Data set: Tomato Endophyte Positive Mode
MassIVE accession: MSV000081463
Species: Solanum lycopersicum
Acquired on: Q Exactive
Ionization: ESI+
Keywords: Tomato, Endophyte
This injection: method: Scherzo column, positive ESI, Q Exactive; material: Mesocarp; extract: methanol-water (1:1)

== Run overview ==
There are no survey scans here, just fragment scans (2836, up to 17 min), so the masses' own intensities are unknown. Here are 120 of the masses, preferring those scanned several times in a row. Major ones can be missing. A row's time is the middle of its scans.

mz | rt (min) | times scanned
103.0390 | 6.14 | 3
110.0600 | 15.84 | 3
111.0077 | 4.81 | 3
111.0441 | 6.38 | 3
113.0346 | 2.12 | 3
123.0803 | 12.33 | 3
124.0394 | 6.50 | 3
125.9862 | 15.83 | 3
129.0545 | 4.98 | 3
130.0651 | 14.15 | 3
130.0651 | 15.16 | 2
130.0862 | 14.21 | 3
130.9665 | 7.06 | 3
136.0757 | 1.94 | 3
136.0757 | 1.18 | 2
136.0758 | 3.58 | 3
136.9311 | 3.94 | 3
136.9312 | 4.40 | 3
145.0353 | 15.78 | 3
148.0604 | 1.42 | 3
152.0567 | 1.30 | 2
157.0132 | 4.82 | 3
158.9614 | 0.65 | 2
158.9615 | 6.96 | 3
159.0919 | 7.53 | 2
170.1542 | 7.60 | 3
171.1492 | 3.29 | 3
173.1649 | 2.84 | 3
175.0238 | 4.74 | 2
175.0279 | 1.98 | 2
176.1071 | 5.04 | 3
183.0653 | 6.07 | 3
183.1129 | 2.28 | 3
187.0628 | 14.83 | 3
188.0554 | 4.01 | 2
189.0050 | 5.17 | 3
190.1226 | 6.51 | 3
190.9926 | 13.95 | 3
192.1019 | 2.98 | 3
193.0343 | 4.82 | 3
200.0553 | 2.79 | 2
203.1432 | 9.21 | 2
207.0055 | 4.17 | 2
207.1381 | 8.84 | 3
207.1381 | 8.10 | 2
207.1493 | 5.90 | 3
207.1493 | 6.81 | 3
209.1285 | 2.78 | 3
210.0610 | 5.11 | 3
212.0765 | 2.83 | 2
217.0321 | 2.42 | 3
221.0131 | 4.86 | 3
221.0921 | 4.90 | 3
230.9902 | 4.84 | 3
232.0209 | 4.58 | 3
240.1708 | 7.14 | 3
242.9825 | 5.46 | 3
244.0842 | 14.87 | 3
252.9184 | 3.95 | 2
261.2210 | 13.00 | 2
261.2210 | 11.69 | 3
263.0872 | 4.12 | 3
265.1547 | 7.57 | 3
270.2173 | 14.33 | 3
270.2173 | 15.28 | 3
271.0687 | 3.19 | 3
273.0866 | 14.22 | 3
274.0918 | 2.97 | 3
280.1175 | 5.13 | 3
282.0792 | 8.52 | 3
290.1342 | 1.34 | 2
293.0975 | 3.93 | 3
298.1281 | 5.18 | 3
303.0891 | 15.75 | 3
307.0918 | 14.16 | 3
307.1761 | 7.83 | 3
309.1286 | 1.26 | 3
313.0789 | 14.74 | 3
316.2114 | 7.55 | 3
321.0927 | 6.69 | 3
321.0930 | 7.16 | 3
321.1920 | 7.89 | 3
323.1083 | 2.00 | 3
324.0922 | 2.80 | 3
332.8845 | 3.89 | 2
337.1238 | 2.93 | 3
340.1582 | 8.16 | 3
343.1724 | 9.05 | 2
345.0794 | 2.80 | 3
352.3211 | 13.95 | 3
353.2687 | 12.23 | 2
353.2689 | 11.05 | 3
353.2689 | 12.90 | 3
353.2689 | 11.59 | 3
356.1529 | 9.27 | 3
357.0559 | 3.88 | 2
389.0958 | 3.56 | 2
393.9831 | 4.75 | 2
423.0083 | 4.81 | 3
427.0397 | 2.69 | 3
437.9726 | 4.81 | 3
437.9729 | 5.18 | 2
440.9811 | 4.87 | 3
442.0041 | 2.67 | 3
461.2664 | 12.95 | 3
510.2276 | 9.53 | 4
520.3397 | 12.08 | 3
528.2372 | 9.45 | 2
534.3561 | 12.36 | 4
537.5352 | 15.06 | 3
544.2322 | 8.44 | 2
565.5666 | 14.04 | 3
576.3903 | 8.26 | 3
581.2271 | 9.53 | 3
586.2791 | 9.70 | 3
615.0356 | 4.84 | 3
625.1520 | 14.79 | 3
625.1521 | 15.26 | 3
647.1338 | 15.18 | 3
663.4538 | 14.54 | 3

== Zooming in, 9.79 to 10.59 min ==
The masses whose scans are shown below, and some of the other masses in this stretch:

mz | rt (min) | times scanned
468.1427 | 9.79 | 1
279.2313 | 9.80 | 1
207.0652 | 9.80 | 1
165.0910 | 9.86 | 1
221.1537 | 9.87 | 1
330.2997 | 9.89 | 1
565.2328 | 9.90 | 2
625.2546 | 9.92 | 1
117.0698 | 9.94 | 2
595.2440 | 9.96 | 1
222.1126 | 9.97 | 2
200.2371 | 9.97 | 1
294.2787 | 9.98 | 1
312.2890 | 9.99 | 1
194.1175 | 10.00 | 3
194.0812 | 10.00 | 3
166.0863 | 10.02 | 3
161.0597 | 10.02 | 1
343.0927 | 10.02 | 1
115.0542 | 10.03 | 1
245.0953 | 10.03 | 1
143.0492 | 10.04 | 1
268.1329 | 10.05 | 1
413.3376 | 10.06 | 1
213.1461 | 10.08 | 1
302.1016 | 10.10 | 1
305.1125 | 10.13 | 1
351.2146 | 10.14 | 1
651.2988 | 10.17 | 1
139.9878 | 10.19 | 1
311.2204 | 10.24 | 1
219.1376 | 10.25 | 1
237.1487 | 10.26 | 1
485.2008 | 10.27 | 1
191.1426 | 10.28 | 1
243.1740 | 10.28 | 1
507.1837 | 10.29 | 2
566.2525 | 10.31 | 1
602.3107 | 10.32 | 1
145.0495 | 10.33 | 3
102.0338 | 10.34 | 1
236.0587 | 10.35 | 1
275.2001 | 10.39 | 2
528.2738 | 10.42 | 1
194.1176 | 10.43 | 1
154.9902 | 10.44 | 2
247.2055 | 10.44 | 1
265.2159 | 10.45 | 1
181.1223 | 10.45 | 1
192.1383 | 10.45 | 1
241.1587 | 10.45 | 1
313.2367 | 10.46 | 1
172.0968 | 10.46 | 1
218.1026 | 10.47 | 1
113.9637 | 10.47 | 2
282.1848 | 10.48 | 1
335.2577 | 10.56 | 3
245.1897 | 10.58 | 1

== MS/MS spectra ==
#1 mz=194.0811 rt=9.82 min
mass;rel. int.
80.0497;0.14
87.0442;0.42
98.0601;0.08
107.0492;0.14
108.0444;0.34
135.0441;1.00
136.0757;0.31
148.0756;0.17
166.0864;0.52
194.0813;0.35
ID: The ion is C10H12NO3+.
Peak assignments: 194.0813 C10H12NO3+ precursor; 166.0864 C9H12NO2+ (loss of CO); 148.0756 C9H10NO+ (loss of CH2O2); 136.0757 C8H10NO+ (loss of C2H2O2); 135.0441 C8H7O2+ (loss of C2H5NO); 108.0444 C6H6NO+ (loss of C4H6O2); 107.0492 C7H7O+ (loss of C3H5NO2); 98.0601 C5H8NO+ (loss of C5H4O2); 87.0442 C4H7O2+; 80.0497 C5H6N+

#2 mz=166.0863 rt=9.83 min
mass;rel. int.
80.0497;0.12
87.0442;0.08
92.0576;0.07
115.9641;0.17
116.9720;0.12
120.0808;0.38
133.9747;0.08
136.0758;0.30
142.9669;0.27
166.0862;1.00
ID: The ion is C9H12NO2+.
Peak assignments: 166.0862 C9H12NO2+ precursor; 136.0758 C8H10NO+ (loss of CH2O); 120.0808 C8H10N+ (loss of CH2O2); 87.0442 C4H7O2+ (loss of C5H5N); 80.0497 C5H6N+ (loss of C4H6O2)

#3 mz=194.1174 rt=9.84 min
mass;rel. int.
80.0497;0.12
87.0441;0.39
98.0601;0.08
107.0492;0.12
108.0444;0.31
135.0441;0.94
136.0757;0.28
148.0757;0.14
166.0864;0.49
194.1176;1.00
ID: Likely formula C11H15NO2 ([M+H]+, ion C11H16NO2+).
Peak assignments: 194.1176 C11H16NO2+ precursor; 166.0864 C9H12NO2+ (loss of C2H4); 148.0757 C9H10NO+ (loss of C2H6O); 136.0757 C8H10NO+ (loss of C3H6O); 135.0441 C8H7O2+ (loss of C3H9N); 108.0444 C6H6NO+ (loss of C5H10O); 107.0492 C7H7O+ (loss of C4H9NO); 98.0601 C5H8NO+ (loss of C6H8O); 87.0441 C4H7O2+; 80.0497 C5H6N+
Possible structures (probability): 5% isoproterenol, CC(C)NCC(O)c1ccc(O)c(O)c1 as [M+H-H2O]+; 5% 2-phenyl-2-(propylamino)acetic acid, CCCNC(C(=O)O)c1ccccc1 as [M+H]+; 3% 2-phenyl-2-(propan-2-ylamino)acetic acid, CC(C)NC(C(=O)O)c1ccccc1 as [M+H]+; 87% not listed

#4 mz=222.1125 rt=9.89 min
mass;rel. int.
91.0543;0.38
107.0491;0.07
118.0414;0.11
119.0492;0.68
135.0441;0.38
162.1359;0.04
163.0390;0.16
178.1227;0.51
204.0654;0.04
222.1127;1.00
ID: The ion is C12H16NO3+.
Peak assignments: 222.1127 C12H16NO3+ precursor; 178.1227 C11H16NO+ (loss of CO2); 163.0390 C9H7O3+ (loss of C3H9N); 135.0441 C8H7O2+ (loss of C4H9NO); 119.0492 C8H7O+; 118.0414 C8H6O+•; 107.0491 C7H7O+; 91.0543 C7H7+

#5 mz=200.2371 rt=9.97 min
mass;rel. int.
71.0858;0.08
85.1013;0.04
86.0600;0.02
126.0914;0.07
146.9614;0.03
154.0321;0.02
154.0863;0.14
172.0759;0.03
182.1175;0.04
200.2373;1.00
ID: Best ion formula, uncertain: C13H30N+.

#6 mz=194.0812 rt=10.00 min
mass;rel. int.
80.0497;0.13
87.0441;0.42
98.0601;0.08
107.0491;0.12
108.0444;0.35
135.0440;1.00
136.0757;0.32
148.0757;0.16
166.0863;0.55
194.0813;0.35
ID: The ion is C10H12NO3+.
Peak assignments: 194.0813 C10H12NO3+ precursor; 166.0863 C9H12NO2+ (loss of CO); 148.0757 C9H10NO+ (loss of CH2O2); 136.0757 C8H10NO+ (loss of C2H2O2); 135.0440 C8H7O2+ (loss of C2H5NO); 108.0444 C6H6NO+ (loss of C4H6O2); 107.0491 C7H7O+ (loss of C3H5NO2); 98.0601 C5H8NO+ (loss of C5H4O2); 87.0441 C4H7O2+; 80.0497 C5H6N+

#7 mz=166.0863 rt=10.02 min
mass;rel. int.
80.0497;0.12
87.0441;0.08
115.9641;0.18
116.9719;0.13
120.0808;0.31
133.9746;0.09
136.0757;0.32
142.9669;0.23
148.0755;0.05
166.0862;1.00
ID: The ion is C9H12NO2+.
Peak assignments: 166.0862 C9H12NO2+ precursor; 148.0755 C9H10NO+ (loss of H2O); 136.0757 C8H10NO+ (loss of CH2O); 120.0808 C8H10N+ (loss of CH2O2); 87.0441 C4H7O2+ (loss of C5H5N); 80.0497 C5H6N+ (loss of C4H6O2)

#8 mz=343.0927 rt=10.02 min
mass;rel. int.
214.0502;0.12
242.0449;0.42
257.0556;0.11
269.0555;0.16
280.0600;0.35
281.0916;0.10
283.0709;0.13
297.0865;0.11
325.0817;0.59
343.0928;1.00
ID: Likely formula C17H14N2O6 ([M+H]+, ion C17H15N2O6+).
Peak assignments: 343.0928 C17H15N2O6+ precursor; 325.0817 C17H13N2O5+ (loss of H2O); 297.0865 C16H13N2O4+ (loss of CH2O2); 283.0709 C15H11N2O4+ (loss of C2H4O2); 281.0916 C16H13N2O3+ (loss of CH2O3); 280.0600 C16H10NO4+ (loss of CH5NO2); 269.0555 C14H9N2O4+ (loss of C3H6O2); 257.0556 C13H9N2O4+ (loss of C4H6O2); 242.0449 C13H8NO4+; 214.0502 C12H8NO3+

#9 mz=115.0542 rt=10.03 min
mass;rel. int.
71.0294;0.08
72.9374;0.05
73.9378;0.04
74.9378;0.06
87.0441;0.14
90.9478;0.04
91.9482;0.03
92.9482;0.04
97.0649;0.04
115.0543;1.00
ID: The ion is C9H7+. Possibly formed in the source.

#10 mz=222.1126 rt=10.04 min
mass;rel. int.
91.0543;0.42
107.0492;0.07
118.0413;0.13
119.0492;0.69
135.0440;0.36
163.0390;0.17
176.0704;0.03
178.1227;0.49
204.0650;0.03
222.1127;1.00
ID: The ion is C12H16NO3+.
Peak assignments: 222.1127 C12H16NO3+ precursor; 178.1227 C11H16NO+ (loss of CO2); 176.0704 C10H10NO2+ (loss of C2H6O); 163.0390 C9H7O3+ (loss of C3H9N); 135.0440 C8H7O2+ (loss of C4H9NO); 119.0492 C8H7O+; 118.0413 C8H6O+•; 107.0492 C7H7O+; 91.0543 C7H7+

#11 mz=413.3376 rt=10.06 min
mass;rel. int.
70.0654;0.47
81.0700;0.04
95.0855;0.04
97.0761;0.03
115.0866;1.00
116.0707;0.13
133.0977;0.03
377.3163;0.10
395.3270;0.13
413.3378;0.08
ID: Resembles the [M+H]+ spectrum of FA 16:1 amide of ornithine (m/z 369.3112); the precursor differs by +C2H4O. That gives C23H44N2O4 ([M+H]+). The scaffold is a hypothesis.
Peak assignments: 413.3378 C23H45N2O4+ precursor; 395.3270 C23H43N2O3+ (loss of H2O); 377.3163 C23H41N2O2+ (loss of 2 H2O); 133.0977 C5H13N2O2+; 116.0707 C5H10NO2+; 115.0866 C5H11N2O+; 97.0761 C5H9N2+; 95.0855 C7H11+; 81.0700 C6H9+; 70.0654 C4H8N+

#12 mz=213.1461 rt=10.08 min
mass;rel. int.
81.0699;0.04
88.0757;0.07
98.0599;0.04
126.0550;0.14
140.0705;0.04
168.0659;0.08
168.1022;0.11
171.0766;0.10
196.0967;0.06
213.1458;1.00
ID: Small ions: 140.0705 C7H10NO2+.

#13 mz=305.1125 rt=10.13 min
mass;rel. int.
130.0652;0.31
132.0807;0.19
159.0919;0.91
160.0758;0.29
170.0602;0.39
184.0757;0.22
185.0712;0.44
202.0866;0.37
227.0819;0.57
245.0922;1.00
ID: Likely formula C15H16N2O5 ([M+H]+, ion C15H17N2O5+).
Peak assignments: 245.0922 C13H13N2O3+ (loss of C2H4O2); 227.0819 C13H11N2O2+ (loss of C2H6O3); 202.0866 C12H12NO2+; 185.0712 C11H9N2O+; 184.0757 C12H10NO+; 170.0602 C11H8NO+; 160.0758 C10H10NO+; 159.0919 C10H11N2+; 132.0807 C9H10N+; 130.0652 C9H8N+

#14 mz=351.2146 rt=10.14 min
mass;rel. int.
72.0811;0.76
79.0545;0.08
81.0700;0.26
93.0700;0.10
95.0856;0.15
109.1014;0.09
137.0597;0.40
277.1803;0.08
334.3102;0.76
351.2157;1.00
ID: The ion is C20H31O5+. This scan alone may not settle the call.

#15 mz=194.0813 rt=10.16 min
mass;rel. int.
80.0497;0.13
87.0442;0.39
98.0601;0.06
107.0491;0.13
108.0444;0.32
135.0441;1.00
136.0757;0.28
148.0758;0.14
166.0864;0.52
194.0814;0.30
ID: The ion is C10H12NO3+.
Peak assignments: 194.0814 C10H12NO3+ precursor; 166.0864 C9H12NO2+ (loss of CO); 148.0758 C9H10NO+ (loss of CH2O2); 136.0757 C8H10NO+ (loss of C2H2O2); 135.0441 C8H7O2+ (loss of C2H5NO); 108.0444 C6H6NO+ (loss of C4H6O2); 107.0491 C7H7O+ (loss of C3H5NO2); 98.0601 C5H8NO+ (loss of C5H4O2); 87.0442 C4H7O2+; 80.0497 C5H6N+

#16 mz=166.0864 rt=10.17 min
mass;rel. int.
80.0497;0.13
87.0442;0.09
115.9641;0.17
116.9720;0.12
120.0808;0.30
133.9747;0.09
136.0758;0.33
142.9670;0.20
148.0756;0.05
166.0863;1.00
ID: The ion is C9H12NO2+.
Peak assignments: 166.0863 C9H12NO2+ precursor; 148.0756 C9H10NO+ (loss of H2O); 136.0758 C8H10NO+ (loss of CH2O); 120.0808 C8H10N+ (loss of CH2O2); 87.0442 C4H7O2+ (loss of C5H5N); 80.0497 C5H6N+ (loss of C4H6O2)

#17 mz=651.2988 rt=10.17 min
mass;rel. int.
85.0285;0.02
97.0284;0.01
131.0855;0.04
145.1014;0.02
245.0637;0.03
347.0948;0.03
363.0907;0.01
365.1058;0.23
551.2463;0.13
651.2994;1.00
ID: Best ion formula, uncertain: C31H48NaO13+.
Peak assignments: 651.2994 C31H48NaO13+ precursor; 365.1058 C12H22NaO11+; 347.0948 C12H20NaO10+; 245.0637 C8H14NaO7+; 145.1014 C11H13+; 131.0855 C10H11+; 97.0284 C5H5O2+; 85.0285 C4H5O2+

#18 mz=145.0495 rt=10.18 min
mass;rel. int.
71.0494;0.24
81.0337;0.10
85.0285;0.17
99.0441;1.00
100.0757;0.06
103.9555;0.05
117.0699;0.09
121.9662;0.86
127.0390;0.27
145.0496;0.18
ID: The ion is C6H9O4+.
Peak assignments: 145.0496 C6H9O4+ precursor; 127.0390 C6H7O3+ (loss of H2O); 99.0441 C5H7O2+ (loss of CH2O2); 85.0285 C4H5O2+ (loss of C2H4O2); 81.0337 C5H5O+ (loss of CH2O2 + H2O); 71.0494 C4H7O+ (loss of C2H2O3)

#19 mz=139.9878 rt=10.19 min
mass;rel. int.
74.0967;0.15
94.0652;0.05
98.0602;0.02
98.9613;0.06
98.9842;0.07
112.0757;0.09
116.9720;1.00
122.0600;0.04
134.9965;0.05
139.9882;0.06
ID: Reads as inorganic or metal-containing ion.

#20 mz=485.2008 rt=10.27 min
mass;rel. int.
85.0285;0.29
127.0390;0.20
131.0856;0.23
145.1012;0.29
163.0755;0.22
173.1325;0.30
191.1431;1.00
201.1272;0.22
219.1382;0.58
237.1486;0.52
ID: Likely formula C23H32O11 ([M+H]+, ion C23H33O11+).
Peak assignments: 237.1486 C14H21O3+; 219.1382 C14H19O2+; 201.1272 C14H17O+; 191.1431 C13H19O+; 173.1325 C13H17+; 163.0755 C10H11O2+; 145.1012 C11H13+; 131.0856 C10H11+; 127.0390 C6H7O3+; 85.0285 C4H5O2+

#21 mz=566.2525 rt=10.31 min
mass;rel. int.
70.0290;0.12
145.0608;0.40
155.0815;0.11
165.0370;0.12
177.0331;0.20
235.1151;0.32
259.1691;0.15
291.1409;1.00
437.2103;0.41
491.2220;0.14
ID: Likely formula C27H39N3O8S ([M+H]+, ion C27H40N3O8S+).
Peak assignments: 491.2220 C25H35N2O6S+ (loss of C2H5NO2); 437.2103 C22H33N2O5S+; 291.1409 C17H23O2S+; 259.1691 C17H23O2+; 235.1151 C14H19OS+; 165.0370 C9H9OS+; 155.0815 C7H11N2O2+; 145.0608 C5H9N2O3+; 70.0290 C3H4NO+

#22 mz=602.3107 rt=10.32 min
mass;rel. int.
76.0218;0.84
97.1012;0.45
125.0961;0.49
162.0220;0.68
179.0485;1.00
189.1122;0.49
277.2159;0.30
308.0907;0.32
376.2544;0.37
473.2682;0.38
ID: Likely formula C28H47N3O9S ([M+H]+, ion C28H48N3O9S+). Class: Carboxylic acids and derivatives.
Peak assignments: 473.2682 C23H41N2O6S+; 376.2544 C22H36N2OS+•; 277.2159 C18H29O2+; 189.1122 C9H17O4+; 162.0220 C5H8NO3S+; 125.0961 C8H13O+; 97.1012 C7H13+; 76.0218 C2H6NS+

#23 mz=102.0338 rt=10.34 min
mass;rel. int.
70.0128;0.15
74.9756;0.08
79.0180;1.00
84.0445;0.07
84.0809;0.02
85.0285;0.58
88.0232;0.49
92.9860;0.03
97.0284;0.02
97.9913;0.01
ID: No annotation.

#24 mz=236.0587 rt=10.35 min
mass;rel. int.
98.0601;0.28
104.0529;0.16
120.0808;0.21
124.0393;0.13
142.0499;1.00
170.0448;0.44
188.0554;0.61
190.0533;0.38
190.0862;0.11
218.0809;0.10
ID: Likely formula C8H13NO5S ([M+H]+, ion C8H14NO5S+).
Peak assignments: 190.0533 C7H12NO3S+ (loss of CH2O2); 188.0554 C7H10NO5+ (loss of CH4S); 170.0448 C7H8NO4+; 142.0499 C6H8NO3+ (loss of C2H6O2S); 124.0393 C6H6NO2+; 120.0808 C8H10N+; 104.0529 C4H10NS+; 98.0601 C5H8NO+
Possible structures for C8H13NO5S [M+H]+ (probability): 14% 2-[(2-carboxyacetyl)amino]-4-methylsulfanylbutanoic acid, CSCCC(NC(=O)CC(=O)O)C(=O)O (in silico); 3% CSCC(NC(=O)C(C)C(=O)O)C(=O)O; 83% not listed

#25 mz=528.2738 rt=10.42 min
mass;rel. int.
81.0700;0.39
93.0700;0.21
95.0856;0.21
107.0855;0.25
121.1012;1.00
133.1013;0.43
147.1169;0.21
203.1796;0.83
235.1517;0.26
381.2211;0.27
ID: Likely formula C25H41N3O7S ([M+H]+, ion C25H42N3O7S+).
Peak assignments: 381.2211 C20H33N2O3S+; 235.1517 C15H23S+; 203.1796 C15H23+; 147.1169 C11H15+; 133.1013 C10H13+; 121.1012 C9H13+; 107.0855 C8H11+; 95.0856 C7H11+; 93.0700 C7H9+; 81.0700 C6H9+

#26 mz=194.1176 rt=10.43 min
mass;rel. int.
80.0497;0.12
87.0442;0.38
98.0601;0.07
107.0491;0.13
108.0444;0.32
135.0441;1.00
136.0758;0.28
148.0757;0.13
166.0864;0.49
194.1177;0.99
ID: Likely formula C11H15NO2 ([M+H]+, ion C11H16NO2+).
Peak assignments: 194.1177 C11H16NO2+ precursor; 166.0864 C9H12NO2+ (loss of C2H4); 148.0757 C9H10NO+ (loss of C2H6O); 136.0758 C8H10NO+ (loss of C3H6O); 135.0441 C8H7O2+ (loss of C3H9N); 108.0444 C6H6NO+ (loss of C5H10O); 107.0491 C7H7O+ (loss of C4H9NO); 98.0601 C5H8NO+ (loss of C6H8O); 87.0442 C4H7O2+; 80.0497 C5H6N+
Possible structures (probability): 5% isoproterenol, CC(C)NCC(O)c1ccc(O)c(O)c1 as [M+H-H2O]+; 5% 2-phenyl-2-(propylamino)acetic acid, CCCNC(C(=O)O)c1ccccc1 as [M+H]+; 3% 2-phenyl-2-(propan-2-ylamino)acetic acid, CC(C)NC(C(=O)O)c1ccccc1 as [M+H]+; 87% not listed

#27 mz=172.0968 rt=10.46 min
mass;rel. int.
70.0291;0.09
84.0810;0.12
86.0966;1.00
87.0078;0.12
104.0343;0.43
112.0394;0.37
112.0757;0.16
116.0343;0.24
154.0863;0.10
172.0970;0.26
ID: The ion is C8H14NO3+. Possibly formed in the source.
Peak assignments: 172.0970 C8H14NO3+ precursor; 154.0863 C8H12NO2+ (loss of H2O); 116.0343 C4H6NO3+ (loss of C4H8); 112.0757 C6H10NO+ (loss of C2H4O2); 112.0394 C5H6NO2+ (loss of C3H8O); 104.0343 C3H6NO3+ (loss of C5H8); 87.0078 C3H3O3+ (loss of C5H11N); 86.0966 C5H12N+ (loss of C3H2O3); 84.0810 C5H10N+ (loss of C3H4O3); 70.0291 C3H4NO+

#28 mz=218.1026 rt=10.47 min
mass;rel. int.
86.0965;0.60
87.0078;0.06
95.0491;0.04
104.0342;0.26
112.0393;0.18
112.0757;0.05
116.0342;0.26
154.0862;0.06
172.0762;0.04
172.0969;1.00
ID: Likely formula C9H15NO5 ([M+H]+, ion C9H16NO5+).
Peak assignments: 172.0969 C8H14NO3+ (loss of CH2O2); 154.0862 C8H12NO2+ (loss of CH2O2 + H2O); 116.0342 C4H6NO3+; 112.0757 C6H10NO+; 112.0393 C5H6NO2+; 104.0342 C3H6NO3+; 87.0078 C3H3O3+; 86.0965 C5H12N+
Possible structures for C9H15NO5 [M+H]+ (probability): 20% 2-[(2-carboxyacetyl)amino]-4-methylpentanoic acid, CC(C)CC(NC(=O)CC(=O)O)C(=O)O (in silico); 80% not listed

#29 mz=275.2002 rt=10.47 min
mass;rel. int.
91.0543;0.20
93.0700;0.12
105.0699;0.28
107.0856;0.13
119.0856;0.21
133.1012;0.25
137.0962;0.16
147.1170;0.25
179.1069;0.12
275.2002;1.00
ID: The ion is C18H27O2+.
Peak assignments: 275.2002 C18H27O2+ precursor; 179.1069 C11H15O2+ (loss of C7H12); 147.1170 C11H15+; 137.0962 C9H13O+; 133.1012 C10H13+; 119.0856 C9H11+; 107.0856 C8H11+; 105.0699 C8H9+; 93.0700 C7H9+; 91.0543 C7H7+

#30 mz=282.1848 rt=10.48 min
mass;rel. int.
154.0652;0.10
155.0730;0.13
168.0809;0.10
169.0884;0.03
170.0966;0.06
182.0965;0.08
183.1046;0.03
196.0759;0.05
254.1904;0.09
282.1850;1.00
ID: The ion is C19H24NO+.
Peak assignments: 282.1850 C19H24NO+ precursor; 254.1904 C18H24N+ (loss of CO); 196.0759 C13H10NO+ (loss of C6H14); 183.1046 C13H13N+•; 182.0965 C13H12N+; 170.0966 C12H12N+; 169.0884 C12H11N+•; 168.0809 C12H10N+; 155.0730 C11H9N+•; 154.0652 C11H8N+

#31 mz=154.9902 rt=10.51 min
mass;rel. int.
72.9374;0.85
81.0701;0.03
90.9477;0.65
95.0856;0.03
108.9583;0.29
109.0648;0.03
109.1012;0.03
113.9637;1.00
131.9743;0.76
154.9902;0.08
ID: Reads as inorganic or metal-containing ion.

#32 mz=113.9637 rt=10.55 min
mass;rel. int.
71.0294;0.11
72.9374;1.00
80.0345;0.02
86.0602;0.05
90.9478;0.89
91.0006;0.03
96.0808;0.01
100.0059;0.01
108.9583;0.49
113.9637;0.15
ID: Reads as iron adduct ion (FeC2H4NO+).

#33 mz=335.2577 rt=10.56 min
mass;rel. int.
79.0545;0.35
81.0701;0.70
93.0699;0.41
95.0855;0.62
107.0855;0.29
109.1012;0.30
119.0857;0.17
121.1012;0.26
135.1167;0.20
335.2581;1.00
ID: The ion is C21H35O3+.
Peak assignments: 335.2581 C21H35O3+ precursor; 135.1167 C10H15+; 121.1012 C9H13+; 119.0857 C9H11+; 109.1012 C8H13+; 107.0855 C8H11+; 95.0855 C7H11+; 93.0699 C7H9+; 81.0701 C6H9+; 79.0545 C6H7+

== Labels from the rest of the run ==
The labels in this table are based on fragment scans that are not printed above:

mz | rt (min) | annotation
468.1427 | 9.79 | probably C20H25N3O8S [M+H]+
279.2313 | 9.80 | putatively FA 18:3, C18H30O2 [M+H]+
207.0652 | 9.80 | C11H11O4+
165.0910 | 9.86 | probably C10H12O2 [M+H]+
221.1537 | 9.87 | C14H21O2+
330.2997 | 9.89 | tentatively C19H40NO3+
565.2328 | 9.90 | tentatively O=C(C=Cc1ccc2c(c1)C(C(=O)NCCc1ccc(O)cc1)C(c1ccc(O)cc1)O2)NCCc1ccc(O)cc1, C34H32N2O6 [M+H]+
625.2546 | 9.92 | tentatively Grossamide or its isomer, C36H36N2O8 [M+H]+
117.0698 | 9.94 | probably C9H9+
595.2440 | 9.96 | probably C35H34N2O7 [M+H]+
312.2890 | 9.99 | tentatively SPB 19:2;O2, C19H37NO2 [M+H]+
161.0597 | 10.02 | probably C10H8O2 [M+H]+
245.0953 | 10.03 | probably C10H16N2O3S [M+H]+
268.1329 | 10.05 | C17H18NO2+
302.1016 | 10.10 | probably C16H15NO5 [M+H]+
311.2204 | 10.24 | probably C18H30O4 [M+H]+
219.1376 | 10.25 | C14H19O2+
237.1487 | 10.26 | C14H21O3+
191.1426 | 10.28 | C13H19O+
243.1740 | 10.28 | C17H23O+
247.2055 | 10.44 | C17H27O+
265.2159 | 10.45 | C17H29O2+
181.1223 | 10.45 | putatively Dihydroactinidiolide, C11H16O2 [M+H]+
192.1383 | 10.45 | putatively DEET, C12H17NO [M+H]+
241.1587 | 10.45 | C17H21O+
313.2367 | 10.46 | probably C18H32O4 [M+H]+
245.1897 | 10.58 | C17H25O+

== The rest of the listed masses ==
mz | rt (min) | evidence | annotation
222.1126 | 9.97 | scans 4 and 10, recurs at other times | C12H16NO3+ (perhaps background, or a peak's tail)
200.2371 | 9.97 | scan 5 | tentatively C13H30N+
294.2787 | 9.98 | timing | probably [M+H-H2O]+ of the molecule that gives 312.2890 (tentatively SPB 19:2;O2)
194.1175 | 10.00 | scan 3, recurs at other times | probably C11H15NO2 [M+H]+ (perhaps background, or a peak's tail)
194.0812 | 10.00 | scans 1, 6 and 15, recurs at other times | C10H12NO3+ (perhaps background, or a peak's tail)
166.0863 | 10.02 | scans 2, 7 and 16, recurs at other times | C9H12NO2+ (perhaps background, or a peak's tail)
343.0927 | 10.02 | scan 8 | probably C17H14N2O6 [M+H]+
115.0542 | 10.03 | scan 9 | probably C9H7+
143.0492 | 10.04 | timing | probably [M+H-H2O]+ of the molecule that gives 161.0597 (C10H8O2)
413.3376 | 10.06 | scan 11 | probably C23H44N2O4 [M+H]+
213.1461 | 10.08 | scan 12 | unknown
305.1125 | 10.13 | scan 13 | probably C15H16N2O5 [M+H]+
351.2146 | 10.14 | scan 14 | probably C20H31O5+
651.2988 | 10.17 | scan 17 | tentatively C31H48NaO13+
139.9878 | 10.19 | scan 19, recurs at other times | probably an inorganic or metal-containing ion (perhaps background, or a peak's tail)
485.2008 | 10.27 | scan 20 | probably C23H32O11 [M+H]+
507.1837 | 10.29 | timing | probably [M+Na]+ of the molecule that gives 485.2008 (C23H32O11)
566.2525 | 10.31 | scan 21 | probably C27H39N3O8S [M+H]+
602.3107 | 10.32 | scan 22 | probably C28H47N3O9S [M+H]+
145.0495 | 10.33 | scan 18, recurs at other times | C6H9O4+ (perhaps background, or a peak's tail)
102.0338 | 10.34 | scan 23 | unknown
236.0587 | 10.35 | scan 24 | probably C8H13NO5S [M+H]+
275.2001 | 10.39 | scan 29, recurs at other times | C18H27O2+ (perhaps background, or a peak's tail)
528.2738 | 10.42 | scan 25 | probably C25H41N3O7S [M+H]+
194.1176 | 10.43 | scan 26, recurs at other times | probably C11H15NO2 [M+H]+ (perhaps background, or a peak's tail)
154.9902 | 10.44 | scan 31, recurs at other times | probably an inorganic or metal-containing ion (perhaps background, or a peak's tail)
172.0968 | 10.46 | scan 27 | C8H14NO3+
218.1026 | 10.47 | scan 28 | probably C9H15NO5 [M+H]+
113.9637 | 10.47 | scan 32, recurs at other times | probably an iron adduct ion (perhaps background, or a peak's tail)
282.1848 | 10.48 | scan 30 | C19H24NO+
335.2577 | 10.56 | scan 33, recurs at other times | C21H35O3+ (perhaps background, or a peak's tail)

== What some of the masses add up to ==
- At 9.99 min, 2 masses probably come from one molecule, tentatively SPB 19:2;O2 (C19H37NO2): 312.2890 [M+H]+ and 294.2787 [M+H-H2O]+.
- At 10.02 min, 2 masses probably come from one molecule, C10H8O2: 161.0597 [M+H]+ and 143.0492 [M+H-H2O]+.
- At 10.27 min, 2 masses probably come from one molecule, C23H32O11: 485.2008 [M+H]+ and 507.1837 [M+Na]+.